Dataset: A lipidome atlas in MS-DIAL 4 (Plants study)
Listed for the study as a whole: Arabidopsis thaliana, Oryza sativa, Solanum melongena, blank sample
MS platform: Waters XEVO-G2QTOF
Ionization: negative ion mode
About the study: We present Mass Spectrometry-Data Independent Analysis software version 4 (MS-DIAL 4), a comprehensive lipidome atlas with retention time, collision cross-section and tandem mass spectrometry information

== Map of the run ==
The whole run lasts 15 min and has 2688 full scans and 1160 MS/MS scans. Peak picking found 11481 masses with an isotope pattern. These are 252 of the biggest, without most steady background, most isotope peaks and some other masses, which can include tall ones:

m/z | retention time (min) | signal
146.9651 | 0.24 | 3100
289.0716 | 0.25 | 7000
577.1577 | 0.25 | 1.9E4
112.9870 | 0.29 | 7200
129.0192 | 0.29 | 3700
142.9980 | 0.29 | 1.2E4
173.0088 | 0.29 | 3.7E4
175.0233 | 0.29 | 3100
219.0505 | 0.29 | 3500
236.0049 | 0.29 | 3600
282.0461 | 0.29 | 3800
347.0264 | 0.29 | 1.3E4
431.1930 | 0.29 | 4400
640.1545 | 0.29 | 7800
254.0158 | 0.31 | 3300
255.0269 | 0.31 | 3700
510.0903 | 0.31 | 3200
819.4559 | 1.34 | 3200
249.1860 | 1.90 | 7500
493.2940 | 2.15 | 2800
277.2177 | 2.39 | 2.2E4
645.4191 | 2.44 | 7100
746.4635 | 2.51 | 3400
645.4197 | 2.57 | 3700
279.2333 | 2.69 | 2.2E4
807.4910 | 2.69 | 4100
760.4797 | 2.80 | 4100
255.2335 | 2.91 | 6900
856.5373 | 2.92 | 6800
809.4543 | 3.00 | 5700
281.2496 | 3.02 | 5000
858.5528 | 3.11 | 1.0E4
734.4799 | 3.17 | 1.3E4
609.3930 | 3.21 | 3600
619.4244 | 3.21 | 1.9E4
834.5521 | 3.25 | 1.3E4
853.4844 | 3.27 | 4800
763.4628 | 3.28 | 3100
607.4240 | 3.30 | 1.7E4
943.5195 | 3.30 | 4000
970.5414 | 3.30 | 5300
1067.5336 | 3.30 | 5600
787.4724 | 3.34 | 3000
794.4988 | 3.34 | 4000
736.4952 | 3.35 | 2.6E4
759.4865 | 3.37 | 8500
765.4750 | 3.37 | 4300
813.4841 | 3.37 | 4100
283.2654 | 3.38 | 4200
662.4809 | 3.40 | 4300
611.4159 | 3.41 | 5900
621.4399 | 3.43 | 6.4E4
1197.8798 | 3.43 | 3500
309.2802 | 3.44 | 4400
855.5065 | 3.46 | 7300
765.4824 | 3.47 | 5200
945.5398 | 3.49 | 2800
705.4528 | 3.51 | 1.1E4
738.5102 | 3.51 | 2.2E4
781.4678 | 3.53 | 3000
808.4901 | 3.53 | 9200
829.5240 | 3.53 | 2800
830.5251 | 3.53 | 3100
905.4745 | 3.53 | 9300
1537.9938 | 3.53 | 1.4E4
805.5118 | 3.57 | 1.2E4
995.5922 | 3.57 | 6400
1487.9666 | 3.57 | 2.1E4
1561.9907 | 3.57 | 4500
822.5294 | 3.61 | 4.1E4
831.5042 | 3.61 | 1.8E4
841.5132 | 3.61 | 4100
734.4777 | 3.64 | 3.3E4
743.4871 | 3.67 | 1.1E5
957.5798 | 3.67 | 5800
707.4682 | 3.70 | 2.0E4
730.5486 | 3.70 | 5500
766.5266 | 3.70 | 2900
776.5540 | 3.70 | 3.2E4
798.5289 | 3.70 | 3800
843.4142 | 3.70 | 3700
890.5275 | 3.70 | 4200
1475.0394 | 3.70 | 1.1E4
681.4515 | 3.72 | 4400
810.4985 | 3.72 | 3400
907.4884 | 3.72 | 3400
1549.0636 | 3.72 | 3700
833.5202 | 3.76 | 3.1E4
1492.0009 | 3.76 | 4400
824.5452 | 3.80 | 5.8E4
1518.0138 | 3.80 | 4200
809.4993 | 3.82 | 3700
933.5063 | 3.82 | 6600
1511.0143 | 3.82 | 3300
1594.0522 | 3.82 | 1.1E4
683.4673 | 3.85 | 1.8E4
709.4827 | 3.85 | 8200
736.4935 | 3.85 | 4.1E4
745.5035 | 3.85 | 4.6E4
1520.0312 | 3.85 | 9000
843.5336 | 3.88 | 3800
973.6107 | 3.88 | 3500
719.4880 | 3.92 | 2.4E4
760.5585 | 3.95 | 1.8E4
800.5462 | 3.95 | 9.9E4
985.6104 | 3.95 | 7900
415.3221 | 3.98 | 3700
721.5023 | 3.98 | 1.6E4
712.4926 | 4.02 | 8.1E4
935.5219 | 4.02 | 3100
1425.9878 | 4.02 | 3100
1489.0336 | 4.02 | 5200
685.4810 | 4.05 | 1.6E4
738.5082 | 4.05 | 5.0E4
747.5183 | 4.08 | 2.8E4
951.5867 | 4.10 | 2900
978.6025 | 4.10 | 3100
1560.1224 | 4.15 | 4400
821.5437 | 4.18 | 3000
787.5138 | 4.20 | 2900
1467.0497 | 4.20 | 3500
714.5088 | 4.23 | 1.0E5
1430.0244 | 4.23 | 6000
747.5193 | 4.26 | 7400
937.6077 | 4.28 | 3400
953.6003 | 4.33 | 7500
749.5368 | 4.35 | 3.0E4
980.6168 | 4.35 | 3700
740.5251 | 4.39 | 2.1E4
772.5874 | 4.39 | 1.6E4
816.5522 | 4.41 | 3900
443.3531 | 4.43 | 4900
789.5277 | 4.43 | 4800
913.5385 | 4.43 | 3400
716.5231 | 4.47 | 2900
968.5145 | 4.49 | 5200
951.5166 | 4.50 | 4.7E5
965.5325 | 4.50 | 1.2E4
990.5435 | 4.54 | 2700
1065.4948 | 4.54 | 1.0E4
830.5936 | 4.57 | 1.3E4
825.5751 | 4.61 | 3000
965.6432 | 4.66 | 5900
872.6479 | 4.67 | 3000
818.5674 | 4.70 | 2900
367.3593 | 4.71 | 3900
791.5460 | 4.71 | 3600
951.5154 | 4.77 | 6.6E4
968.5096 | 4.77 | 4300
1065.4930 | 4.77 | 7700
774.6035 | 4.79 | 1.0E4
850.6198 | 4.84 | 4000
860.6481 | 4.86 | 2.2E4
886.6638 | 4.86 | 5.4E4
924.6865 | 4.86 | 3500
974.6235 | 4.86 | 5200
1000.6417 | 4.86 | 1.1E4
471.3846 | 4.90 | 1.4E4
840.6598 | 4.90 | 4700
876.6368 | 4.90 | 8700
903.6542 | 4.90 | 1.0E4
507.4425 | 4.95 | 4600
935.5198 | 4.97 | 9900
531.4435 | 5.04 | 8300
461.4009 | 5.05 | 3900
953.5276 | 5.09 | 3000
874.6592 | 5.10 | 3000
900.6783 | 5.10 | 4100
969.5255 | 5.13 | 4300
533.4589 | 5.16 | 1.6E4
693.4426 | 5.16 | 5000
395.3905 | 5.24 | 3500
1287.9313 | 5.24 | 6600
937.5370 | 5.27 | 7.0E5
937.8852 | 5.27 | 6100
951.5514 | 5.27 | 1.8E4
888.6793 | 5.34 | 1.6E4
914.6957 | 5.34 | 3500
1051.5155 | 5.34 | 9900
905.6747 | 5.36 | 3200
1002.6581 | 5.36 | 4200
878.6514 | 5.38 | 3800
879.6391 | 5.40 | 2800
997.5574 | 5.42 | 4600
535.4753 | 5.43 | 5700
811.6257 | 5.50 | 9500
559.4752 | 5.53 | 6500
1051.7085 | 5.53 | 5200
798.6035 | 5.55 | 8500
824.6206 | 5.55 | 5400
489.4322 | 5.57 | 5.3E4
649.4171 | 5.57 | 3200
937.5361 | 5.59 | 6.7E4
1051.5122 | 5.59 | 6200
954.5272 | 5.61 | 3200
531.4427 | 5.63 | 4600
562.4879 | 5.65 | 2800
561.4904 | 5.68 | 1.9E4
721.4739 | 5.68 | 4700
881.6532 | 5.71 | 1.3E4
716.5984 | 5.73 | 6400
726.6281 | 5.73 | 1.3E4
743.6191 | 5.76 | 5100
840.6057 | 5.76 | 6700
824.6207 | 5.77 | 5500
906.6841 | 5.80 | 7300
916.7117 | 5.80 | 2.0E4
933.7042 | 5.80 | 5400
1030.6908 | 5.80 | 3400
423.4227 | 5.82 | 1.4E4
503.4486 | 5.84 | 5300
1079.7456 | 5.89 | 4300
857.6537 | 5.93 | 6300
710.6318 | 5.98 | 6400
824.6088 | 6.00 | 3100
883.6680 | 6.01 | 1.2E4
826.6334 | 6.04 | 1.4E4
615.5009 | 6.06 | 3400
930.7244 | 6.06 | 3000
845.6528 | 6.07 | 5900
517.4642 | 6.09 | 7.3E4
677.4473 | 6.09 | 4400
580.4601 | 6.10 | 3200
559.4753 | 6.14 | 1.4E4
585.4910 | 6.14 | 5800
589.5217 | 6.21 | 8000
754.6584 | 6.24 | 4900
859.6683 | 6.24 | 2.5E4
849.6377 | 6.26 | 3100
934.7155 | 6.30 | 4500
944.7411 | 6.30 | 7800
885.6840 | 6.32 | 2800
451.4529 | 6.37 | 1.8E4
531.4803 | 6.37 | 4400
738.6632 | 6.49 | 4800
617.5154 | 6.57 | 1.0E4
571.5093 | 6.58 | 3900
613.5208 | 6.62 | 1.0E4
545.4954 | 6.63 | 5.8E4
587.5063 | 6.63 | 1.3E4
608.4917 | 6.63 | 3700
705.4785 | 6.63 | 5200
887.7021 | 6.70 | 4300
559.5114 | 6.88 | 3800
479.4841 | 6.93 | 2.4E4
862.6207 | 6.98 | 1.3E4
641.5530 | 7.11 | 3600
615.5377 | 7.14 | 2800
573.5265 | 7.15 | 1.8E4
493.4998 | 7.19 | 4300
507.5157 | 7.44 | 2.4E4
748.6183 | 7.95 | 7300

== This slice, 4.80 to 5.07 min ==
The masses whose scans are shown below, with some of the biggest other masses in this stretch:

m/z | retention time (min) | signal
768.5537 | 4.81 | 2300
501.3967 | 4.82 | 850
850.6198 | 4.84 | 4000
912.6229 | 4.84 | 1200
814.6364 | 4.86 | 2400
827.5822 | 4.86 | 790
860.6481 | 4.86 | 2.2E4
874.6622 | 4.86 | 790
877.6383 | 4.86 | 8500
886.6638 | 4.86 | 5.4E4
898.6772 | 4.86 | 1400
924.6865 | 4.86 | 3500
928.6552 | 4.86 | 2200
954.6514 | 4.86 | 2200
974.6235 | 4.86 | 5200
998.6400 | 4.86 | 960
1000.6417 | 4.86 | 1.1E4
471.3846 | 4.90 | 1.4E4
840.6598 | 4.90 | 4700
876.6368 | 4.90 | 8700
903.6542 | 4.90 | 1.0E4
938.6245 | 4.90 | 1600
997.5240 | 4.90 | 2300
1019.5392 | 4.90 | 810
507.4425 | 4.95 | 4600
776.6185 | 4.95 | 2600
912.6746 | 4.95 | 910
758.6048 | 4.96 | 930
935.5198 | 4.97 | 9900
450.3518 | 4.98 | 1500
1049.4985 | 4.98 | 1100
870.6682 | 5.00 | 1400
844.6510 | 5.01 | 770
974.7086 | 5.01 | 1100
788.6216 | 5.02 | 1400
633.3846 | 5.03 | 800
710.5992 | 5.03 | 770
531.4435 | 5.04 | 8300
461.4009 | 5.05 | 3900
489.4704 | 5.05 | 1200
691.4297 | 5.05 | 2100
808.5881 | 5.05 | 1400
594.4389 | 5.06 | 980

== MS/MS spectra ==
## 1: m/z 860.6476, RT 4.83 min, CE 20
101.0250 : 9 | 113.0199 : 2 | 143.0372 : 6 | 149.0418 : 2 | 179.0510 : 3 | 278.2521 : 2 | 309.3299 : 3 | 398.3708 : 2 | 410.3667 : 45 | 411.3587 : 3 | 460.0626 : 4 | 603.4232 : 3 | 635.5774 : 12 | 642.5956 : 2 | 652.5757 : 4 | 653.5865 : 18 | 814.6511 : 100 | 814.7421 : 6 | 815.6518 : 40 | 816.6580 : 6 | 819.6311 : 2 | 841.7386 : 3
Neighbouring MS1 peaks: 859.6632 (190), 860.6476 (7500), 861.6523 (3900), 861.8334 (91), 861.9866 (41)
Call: Composition C47H90NO12-; not identified further. Likely class: Sphingolipids.
Annotated peaks: 653.5865: C44H77O3-; 635.5774: C44H75O2-; 410.3667: C25H48NO3-; 101.0250: C4H5O3-

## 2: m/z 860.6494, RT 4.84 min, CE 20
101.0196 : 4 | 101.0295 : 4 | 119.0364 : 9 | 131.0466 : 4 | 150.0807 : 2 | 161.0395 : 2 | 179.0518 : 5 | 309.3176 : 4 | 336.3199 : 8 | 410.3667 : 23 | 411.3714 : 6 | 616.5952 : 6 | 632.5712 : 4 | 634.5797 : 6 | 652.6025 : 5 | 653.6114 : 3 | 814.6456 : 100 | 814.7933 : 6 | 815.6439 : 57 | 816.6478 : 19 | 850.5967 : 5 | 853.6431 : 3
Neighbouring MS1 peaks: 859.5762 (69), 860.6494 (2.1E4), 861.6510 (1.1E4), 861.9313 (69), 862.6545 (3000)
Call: Composition C47H90NO12-; not identified further. Likely class: Sphingolipids. A better scan would help confirm this.
Annotated peaks: 814.6456: C46H88NO10- (loss of CH2O2); 652.6025: C44H78NO2-; 634.5797: C40H76NO4-; 410.3667: C25H48NO3-; 309.3176: C21H41O-

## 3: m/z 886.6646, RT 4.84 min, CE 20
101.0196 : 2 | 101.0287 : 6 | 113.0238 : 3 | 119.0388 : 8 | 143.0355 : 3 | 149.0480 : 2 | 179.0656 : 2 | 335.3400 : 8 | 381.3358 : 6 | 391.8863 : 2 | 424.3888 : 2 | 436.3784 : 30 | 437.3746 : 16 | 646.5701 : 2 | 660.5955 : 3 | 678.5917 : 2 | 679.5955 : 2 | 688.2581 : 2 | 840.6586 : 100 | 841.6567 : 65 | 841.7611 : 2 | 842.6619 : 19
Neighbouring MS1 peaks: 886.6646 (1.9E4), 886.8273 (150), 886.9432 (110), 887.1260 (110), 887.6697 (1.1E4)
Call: Composition C49H92NO12-; not identified further. A better scan would help confirm this.
Annotated peaks: 840.6586: C48H90NO10- (loss of CH2O2); 436.3784: C27H50NO3-; 381.3358: C24H45O3-

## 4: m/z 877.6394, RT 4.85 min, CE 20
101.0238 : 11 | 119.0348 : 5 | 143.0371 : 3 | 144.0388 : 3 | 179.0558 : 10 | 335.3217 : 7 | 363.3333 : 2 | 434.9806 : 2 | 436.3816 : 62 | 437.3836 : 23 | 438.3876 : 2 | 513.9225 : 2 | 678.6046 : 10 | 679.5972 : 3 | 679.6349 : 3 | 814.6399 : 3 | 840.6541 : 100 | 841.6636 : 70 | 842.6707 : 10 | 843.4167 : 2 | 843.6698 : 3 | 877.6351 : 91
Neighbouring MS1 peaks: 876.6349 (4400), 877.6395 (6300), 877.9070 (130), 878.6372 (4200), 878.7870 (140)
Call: Tentatively the lipid HexCer 42:2;O4 (C48H91NO10, [M+Cl]-). The selected precursor is its M+1 isotope peak.

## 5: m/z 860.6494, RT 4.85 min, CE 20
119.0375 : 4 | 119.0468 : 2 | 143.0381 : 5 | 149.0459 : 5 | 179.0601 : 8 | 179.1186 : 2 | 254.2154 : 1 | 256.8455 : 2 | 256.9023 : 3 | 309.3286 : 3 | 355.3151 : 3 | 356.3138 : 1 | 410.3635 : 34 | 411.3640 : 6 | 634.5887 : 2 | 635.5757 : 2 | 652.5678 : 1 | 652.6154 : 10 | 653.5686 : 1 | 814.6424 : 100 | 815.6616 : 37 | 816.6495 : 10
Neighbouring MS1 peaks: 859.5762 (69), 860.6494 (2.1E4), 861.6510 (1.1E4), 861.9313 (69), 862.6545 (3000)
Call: Composition C47H90NO12-; not identified further. A better scan would help confirm this.
Annotated peaks: 814.6424: C46H88NO10- (loss of CH2O2); 652.6154: C45H80O2-•; 410.3635: C25H48NO3-; 149.0459: C5H9O5-

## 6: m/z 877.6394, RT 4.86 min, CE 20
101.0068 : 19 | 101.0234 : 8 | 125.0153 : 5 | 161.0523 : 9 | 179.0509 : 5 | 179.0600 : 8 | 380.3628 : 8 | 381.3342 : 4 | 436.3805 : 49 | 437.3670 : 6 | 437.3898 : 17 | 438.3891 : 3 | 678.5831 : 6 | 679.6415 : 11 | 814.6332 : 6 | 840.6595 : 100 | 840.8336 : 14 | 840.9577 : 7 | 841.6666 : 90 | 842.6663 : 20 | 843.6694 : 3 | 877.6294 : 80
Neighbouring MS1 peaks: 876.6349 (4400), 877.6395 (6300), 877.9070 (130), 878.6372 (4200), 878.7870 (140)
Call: Tentatively the lipid HexCer 42:2;O4 (C48H91NO10, [M+Cl]-). The selected precursor is its M+1 isotope peak.

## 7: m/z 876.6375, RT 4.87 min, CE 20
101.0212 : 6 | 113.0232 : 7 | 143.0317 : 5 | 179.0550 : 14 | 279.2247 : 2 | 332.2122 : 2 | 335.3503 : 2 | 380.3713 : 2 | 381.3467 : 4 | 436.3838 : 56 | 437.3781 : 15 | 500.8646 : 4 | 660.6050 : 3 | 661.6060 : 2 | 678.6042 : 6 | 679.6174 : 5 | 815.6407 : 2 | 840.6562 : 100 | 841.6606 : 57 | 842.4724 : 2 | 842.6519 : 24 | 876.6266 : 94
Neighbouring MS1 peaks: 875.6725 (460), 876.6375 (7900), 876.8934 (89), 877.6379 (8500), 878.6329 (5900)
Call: Elutes with scan 3, and together they fit one molecule, C48H91NO10, as [M+HCOO]- there and [M+Cl]- here. Tentatively the lipid HexCer 42:2;O4 (C48H91NO10, [M+Cl]-).
Annotated peaks: 876.6266: C48H91ClNO10- precursor; 841.6606: C48H91NO10-•; 840.6562: C48H90NO10- (loss of HCl); 679.6174: C44H84ClO2-; 678.6042: C42H80NO5-; 437.3781: C31H49O-

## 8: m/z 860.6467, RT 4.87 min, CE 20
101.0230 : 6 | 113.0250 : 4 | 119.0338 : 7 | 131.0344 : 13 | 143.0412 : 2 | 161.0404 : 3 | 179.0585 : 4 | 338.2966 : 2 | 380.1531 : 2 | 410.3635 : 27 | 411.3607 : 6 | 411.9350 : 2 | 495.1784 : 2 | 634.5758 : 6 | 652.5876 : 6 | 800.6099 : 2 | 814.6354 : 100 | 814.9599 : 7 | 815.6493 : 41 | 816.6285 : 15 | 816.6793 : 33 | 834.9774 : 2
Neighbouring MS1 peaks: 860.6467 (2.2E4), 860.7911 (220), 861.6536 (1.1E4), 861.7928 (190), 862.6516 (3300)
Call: Composition C47H90NO12-; not identified further.

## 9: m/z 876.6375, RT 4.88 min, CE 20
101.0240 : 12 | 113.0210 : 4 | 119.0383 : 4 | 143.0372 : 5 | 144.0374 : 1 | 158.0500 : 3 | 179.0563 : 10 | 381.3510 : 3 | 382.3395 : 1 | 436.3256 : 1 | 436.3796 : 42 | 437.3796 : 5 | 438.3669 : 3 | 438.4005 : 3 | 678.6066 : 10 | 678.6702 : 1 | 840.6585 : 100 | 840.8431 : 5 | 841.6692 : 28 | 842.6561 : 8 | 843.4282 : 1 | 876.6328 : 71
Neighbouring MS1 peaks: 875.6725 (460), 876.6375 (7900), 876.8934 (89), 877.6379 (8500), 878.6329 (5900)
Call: Appears at about the same time as scan 3, and together they fit one molecule, C48H91NO10, as [M+HCOO]- there and [M+Cl]- here. Tentatively the lipid HexCer 42:2;O4 (C48H91NO10, [M+Cl]-).
Annotated peaks: 876.6328: C48H91ClNO10- precursor; 841.6692: C48H91NO10-•; 840.6585: C48H90NO10- (loss of HCl); 678.6066: C42H80NO5-; 437.3796: C31H49O-; 436.3796: C27H50NO3-; 179.0563: C6H11O6-; 101.0240: C4H5O3-

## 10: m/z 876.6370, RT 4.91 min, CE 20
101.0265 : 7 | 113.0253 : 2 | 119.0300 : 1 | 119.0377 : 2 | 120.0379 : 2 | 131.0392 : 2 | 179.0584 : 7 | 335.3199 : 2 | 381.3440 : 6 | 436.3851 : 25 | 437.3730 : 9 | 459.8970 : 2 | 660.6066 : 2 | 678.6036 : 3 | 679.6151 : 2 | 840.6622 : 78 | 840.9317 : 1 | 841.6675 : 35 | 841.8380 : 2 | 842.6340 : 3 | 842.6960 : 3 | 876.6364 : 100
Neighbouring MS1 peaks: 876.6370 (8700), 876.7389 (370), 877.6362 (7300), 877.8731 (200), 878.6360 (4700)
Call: Comes out with scan 3, and together they fit one molecule, C48H91NO10, as [M+HCOO]- there and [M+Cl]- here. Tentatively the lipid HexCer 42:2;O4 (C48H91NO10, [M+Cl]-).
Annotated peaks: 876.6364: C48H91ClNO10- precursor; 840.6622: C48H90NO10- (loss of HCl); 678.6036: C42H80NO5-

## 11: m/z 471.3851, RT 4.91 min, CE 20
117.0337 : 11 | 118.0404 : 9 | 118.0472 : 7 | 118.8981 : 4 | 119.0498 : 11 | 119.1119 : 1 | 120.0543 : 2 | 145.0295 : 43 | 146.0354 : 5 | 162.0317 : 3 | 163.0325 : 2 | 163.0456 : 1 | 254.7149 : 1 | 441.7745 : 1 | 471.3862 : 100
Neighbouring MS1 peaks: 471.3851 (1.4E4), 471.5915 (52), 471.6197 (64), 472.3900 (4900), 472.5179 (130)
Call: [M-H]- of C31H52O3; a weak lead is docosyl 3-(4-hydroxyphenyl)prop-2-enoate, CCCCCCCCCCCCCCCCCCCCCCOC(=O)C=Cc1ccc(O)cc1 or something close to it. Likely class: Cinnamic acids and derivatives. A better scan would help confirm this.
Annotated peaks: 471.3862: C31H51O3- precursor; 145.0295: C9H5O2-; 119.0498: C8H7O-; 117.0337: C8H5O-

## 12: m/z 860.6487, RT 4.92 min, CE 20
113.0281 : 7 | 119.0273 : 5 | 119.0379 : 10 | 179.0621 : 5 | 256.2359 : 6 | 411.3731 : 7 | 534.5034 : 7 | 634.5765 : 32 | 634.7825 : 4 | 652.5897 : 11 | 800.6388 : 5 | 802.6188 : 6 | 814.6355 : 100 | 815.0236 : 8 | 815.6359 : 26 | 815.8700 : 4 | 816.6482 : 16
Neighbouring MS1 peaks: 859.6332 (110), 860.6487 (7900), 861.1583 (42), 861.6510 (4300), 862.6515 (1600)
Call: Composition C47H90NO12-; not identified further.

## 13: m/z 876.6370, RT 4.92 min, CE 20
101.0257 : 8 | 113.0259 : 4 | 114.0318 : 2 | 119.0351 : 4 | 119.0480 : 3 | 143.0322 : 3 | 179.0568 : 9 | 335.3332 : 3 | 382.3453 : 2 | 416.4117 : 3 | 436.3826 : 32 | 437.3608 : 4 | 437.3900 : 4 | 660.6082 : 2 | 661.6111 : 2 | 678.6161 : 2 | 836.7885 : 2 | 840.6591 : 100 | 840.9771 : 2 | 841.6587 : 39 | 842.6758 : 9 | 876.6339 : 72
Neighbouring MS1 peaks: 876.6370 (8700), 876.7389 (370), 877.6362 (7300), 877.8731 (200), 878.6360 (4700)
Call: Appears at about the same time as scan 3, and together they fit one molecule, C48H91NO10, as [M+HCOO]- there and [M+Cl]- here. Tentatively the lipid HexCer 42:2;O4 (C48H91NO10, [M+Cl]-).
Annotated peaks: 876.6339: C48H91ClNO10- precursor; 840.6591: C48H90NO10- (loss of HCl); 437.3900: C29H54Cl-; 436.3826: C27H50NO3-; 179.0568: C6H11O6-

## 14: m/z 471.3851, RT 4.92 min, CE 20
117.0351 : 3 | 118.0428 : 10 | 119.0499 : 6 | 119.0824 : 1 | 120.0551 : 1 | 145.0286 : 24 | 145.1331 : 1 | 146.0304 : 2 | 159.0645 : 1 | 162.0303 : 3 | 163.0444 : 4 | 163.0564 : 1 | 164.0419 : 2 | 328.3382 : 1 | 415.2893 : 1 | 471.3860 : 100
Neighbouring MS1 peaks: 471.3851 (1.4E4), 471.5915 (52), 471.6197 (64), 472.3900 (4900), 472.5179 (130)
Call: Likely docosyl 3-(4-hydroxyphenyl)prop-2-enoate, CCCCCCCCCCCCCCCCCCCCCCOC(=O)C=Cc1ccc(O)cc1 or a close isomer (C31H52O3, [M-H]-). Likely class: Cinnamic acids and derivatives.
Annotated peaks: 471.3860: C31H51O3- precursor; 145.0286: C9H5O2-; 119.0499: C8H7O-; 118.0428: C8H6O-•; 117.0351: C8H5O-

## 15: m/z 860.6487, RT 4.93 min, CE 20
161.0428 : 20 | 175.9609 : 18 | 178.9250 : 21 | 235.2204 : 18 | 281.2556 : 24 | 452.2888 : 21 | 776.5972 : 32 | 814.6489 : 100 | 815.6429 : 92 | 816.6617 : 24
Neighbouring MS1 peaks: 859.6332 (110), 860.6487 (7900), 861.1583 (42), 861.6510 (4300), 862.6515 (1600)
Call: Composition C47H90NO12-; not identified further. A better scan would help confirm this.

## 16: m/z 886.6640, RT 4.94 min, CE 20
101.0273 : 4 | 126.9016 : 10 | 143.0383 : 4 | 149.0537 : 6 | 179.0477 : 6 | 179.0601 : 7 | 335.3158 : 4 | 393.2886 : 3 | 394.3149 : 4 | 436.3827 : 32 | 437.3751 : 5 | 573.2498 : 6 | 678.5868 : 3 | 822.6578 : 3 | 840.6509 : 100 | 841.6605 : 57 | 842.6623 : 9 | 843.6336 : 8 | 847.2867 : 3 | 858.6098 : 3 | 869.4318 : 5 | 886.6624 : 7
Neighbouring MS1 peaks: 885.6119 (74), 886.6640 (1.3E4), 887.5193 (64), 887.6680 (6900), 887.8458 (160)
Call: Comes out with scan 7, and the two masses fit one molecule, C48H91NO10, as [M+Cl]- there and [M+HCOO]- here. The ion is then C49H92NO12-.

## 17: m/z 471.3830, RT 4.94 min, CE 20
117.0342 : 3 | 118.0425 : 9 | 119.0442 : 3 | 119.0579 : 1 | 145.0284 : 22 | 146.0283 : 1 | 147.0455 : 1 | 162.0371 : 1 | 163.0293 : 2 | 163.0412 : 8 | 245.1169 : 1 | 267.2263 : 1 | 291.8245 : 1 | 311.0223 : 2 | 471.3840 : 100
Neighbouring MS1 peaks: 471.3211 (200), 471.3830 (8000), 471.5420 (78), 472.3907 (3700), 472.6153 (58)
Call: Composition C31H51O3-; not identified further. A better scan would help confirm this.

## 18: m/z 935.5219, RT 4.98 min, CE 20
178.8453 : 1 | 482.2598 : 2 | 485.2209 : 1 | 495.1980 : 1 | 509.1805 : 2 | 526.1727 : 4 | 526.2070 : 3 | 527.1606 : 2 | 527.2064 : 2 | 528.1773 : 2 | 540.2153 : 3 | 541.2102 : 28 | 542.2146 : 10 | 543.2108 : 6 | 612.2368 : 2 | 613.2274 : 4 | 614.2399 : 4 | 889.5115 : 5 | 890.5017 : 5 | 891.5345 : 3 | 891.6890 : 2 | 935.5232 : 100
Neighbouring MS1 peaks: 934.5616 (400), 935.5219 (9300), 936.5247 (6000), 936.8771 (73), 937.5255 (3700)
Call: Mass differences fit CO2 to 891.5345, CH3NO to 890.5017, CH2O2 to 889.5115. No confident formula. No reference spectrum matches.

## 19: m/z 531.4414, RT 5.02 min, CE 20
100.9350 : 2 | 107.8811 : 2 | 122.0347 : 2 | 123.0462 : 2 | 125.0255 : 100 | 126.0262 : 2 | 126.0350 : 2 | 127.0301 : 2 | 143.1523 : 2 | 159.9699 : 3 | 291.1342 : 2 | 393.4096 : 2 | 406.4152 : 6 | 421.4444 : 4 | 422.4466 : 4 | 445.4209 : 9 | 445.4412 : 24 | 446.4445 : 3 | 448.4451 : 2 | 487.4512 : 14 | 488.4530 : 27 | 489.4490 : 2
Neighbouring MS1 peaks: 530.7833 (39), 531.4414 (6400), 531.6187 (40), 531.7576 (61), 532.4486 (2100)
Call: Mass differences fit CO2 to 487.4512, C3H2O3 to 445.4412. No confident formula. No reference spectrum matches.

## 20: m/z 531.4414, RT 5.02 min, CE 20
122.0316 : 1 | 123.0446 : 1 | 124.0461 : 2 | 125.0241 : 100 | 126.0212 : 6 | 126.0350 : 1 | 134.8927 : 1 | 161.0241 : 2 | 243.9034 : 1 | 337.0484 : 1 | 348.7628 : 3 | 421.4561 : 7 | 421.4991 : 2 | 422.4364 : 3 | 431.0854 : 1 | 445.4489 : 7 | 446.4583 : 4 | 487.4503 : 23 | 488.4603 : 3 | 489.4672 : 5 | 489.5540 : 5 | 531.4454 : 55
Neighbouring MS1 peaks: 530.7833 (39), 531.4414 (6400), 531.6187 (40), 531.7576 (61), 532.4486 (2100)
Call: Likely formula C34H60O4 ([M-H]-, ion C34H59O4-). A better scan would help confirm this.
Ranked candidates for C34H60O4 [M-H]-: CCCCCCCCCCCCCCCCCCCCCCCCCCCC(=O)c1c(O)cc(O)cc1O (in silico): 0.11; CCCCCCCCCCCCCCCCCCCCCCCCCCCC(=O)Oc1cc(O)cc(O)c1 (in silico): 0.06; not listed: 0.83
Annotated peaks: 531.4454: C34H59O4- precursor; 487.4503: C33H59O2- (loss of CO2); 125.0241: C6H5O3-

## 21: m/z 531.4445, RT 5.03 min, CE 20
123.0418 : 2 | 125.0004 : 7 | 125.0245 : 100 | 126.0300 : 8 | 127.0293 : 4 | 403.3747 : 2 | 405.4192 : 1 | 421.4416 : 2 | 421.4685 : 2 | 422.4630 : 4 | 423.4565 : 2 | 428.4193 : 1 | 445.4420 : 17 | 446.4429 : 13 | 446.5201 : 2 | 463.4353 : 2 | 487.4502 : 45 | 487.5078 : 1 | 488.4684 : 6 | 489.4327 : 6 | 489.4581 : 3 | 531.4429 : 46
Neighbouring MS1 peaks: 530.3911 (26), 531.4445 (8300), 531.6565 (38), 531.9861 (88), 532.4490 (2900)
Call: Likely formula C34H60O4 ([M-H]-, ion C34H59O4-).
Ranked candidates for C34H60O4 [M-H]-: CCCCCCCCCCCCCCCCCCCCCCCCCCCC(=O)c1c(O)cc(O)cc1O (in silico): 0.13; CCCCCCCCCCCCCCCCCCCCCCCCCCCC(=O)Oc1cc(O)cc(O)c1 (in silico): 0.07; not listed: 0.80
Annotated peaks: 531.4429: C34H59O4- precursor; 489.4327: C32H57O3- (loss of C2H2O); 487.4502: C33H59O2- (loss of CO2); 445.4420: C31H57O- (loss of C3H2O3); 125.0245: C6H5O3-

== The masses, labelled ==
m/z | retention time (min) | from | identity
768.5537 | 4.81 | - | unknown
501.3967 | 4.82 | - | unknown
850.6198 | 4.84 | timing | probably [M+Cl]- of the molecule that gives 860.6481 (C46H89NO10)
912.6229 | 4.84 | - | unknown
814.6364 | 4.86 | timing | probably [M-H]- of the molecule that gives 860.6481 (C46H89NO10)
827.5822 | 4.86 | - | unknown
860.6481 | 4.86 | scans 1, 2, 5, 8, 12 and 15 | C47H90NO12-, which with 814.6364 and 850.6198 fits [M+HCOO]- of C46H89NO10
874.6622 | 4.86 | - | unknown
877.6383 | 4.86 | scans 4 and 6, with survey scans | probably an isotope peak of 876.6368
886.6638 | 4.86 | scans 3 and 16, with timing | probably [M+HCOO]- of the molecule that gives 876.6368 (tentatively HexCer 42:2;O4)
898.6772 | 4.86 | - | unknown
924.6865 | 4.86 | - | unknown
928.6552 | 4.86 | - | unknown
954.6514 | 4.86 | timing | probably [M+CF3COO]- of the molecule that gives 876.6368 (tentatively HexCer 42:2;O4)
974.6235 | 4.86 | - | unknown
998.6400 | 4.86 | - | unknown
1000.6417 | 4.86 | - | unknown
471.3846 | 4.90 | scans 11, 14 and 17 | likely docosyl 3-(4-hydroxyphenyl)prop-2-enoate or an isomer, C31H52O3 [M-H]-
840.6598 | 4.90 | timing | probably [M-H]- of the molecule that gives 876.6368 (tentatively HexCer 42:2;O4)
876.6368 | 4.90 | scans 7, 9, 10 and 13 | tentatively HexCer 42:2;O4, C48H91NO10 [M+Cl]-
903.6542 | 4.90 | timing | probably [M+NO3]- of the molecule that gives 876.6368 (tentatively HexCer 42:2;O4)
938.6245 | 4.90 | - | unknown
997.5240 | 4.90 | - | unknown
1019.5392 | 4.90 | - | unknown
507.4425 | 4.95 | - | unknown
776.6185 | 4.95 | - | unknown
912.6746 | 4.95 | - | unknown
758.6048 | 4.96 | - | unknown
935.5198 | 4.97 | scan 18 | unknown
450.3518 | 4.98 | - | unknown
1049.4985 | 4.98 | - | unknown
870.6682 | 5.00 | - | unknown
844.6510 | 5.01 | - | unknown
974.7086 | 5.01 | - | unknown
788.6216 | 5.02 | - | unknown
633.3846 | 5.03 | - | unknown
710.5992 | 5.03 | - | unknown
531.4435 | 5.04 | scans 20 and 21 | probably C34H60O4 [M-H]-
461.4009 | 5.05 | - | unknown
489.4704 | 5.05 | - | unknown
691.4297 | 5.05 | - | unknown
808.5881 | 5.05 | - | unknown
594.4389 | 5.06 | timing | probably [M+NO3]- of the molecule that gives 531.4435 (C34H60O4)

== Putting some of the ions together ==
- At 4.86 min, 3 masses probably come from one molecule, C46H89NO10: 860.6481 [M+HCOO]-, 814.6364 [M-H]- and 850.6198 [M+Cl]-.
- At 4.90 min, 5 masses probably come from one molecule, tentatively HexCer 42:2;O4 (C48H91NO10): 876.6368 [M+Cl]-, 840.6598 [M-H]-, 886.6638 [M+HCOO]-, 903.6542 [M+NO3]- and 954.6514 [M+CF3COO]-.
- At 5.04 min, 2 masses probably come from one molecule, C34H60O4: 531.4435 [M-H]- and 594.4389 [M+NO3]-.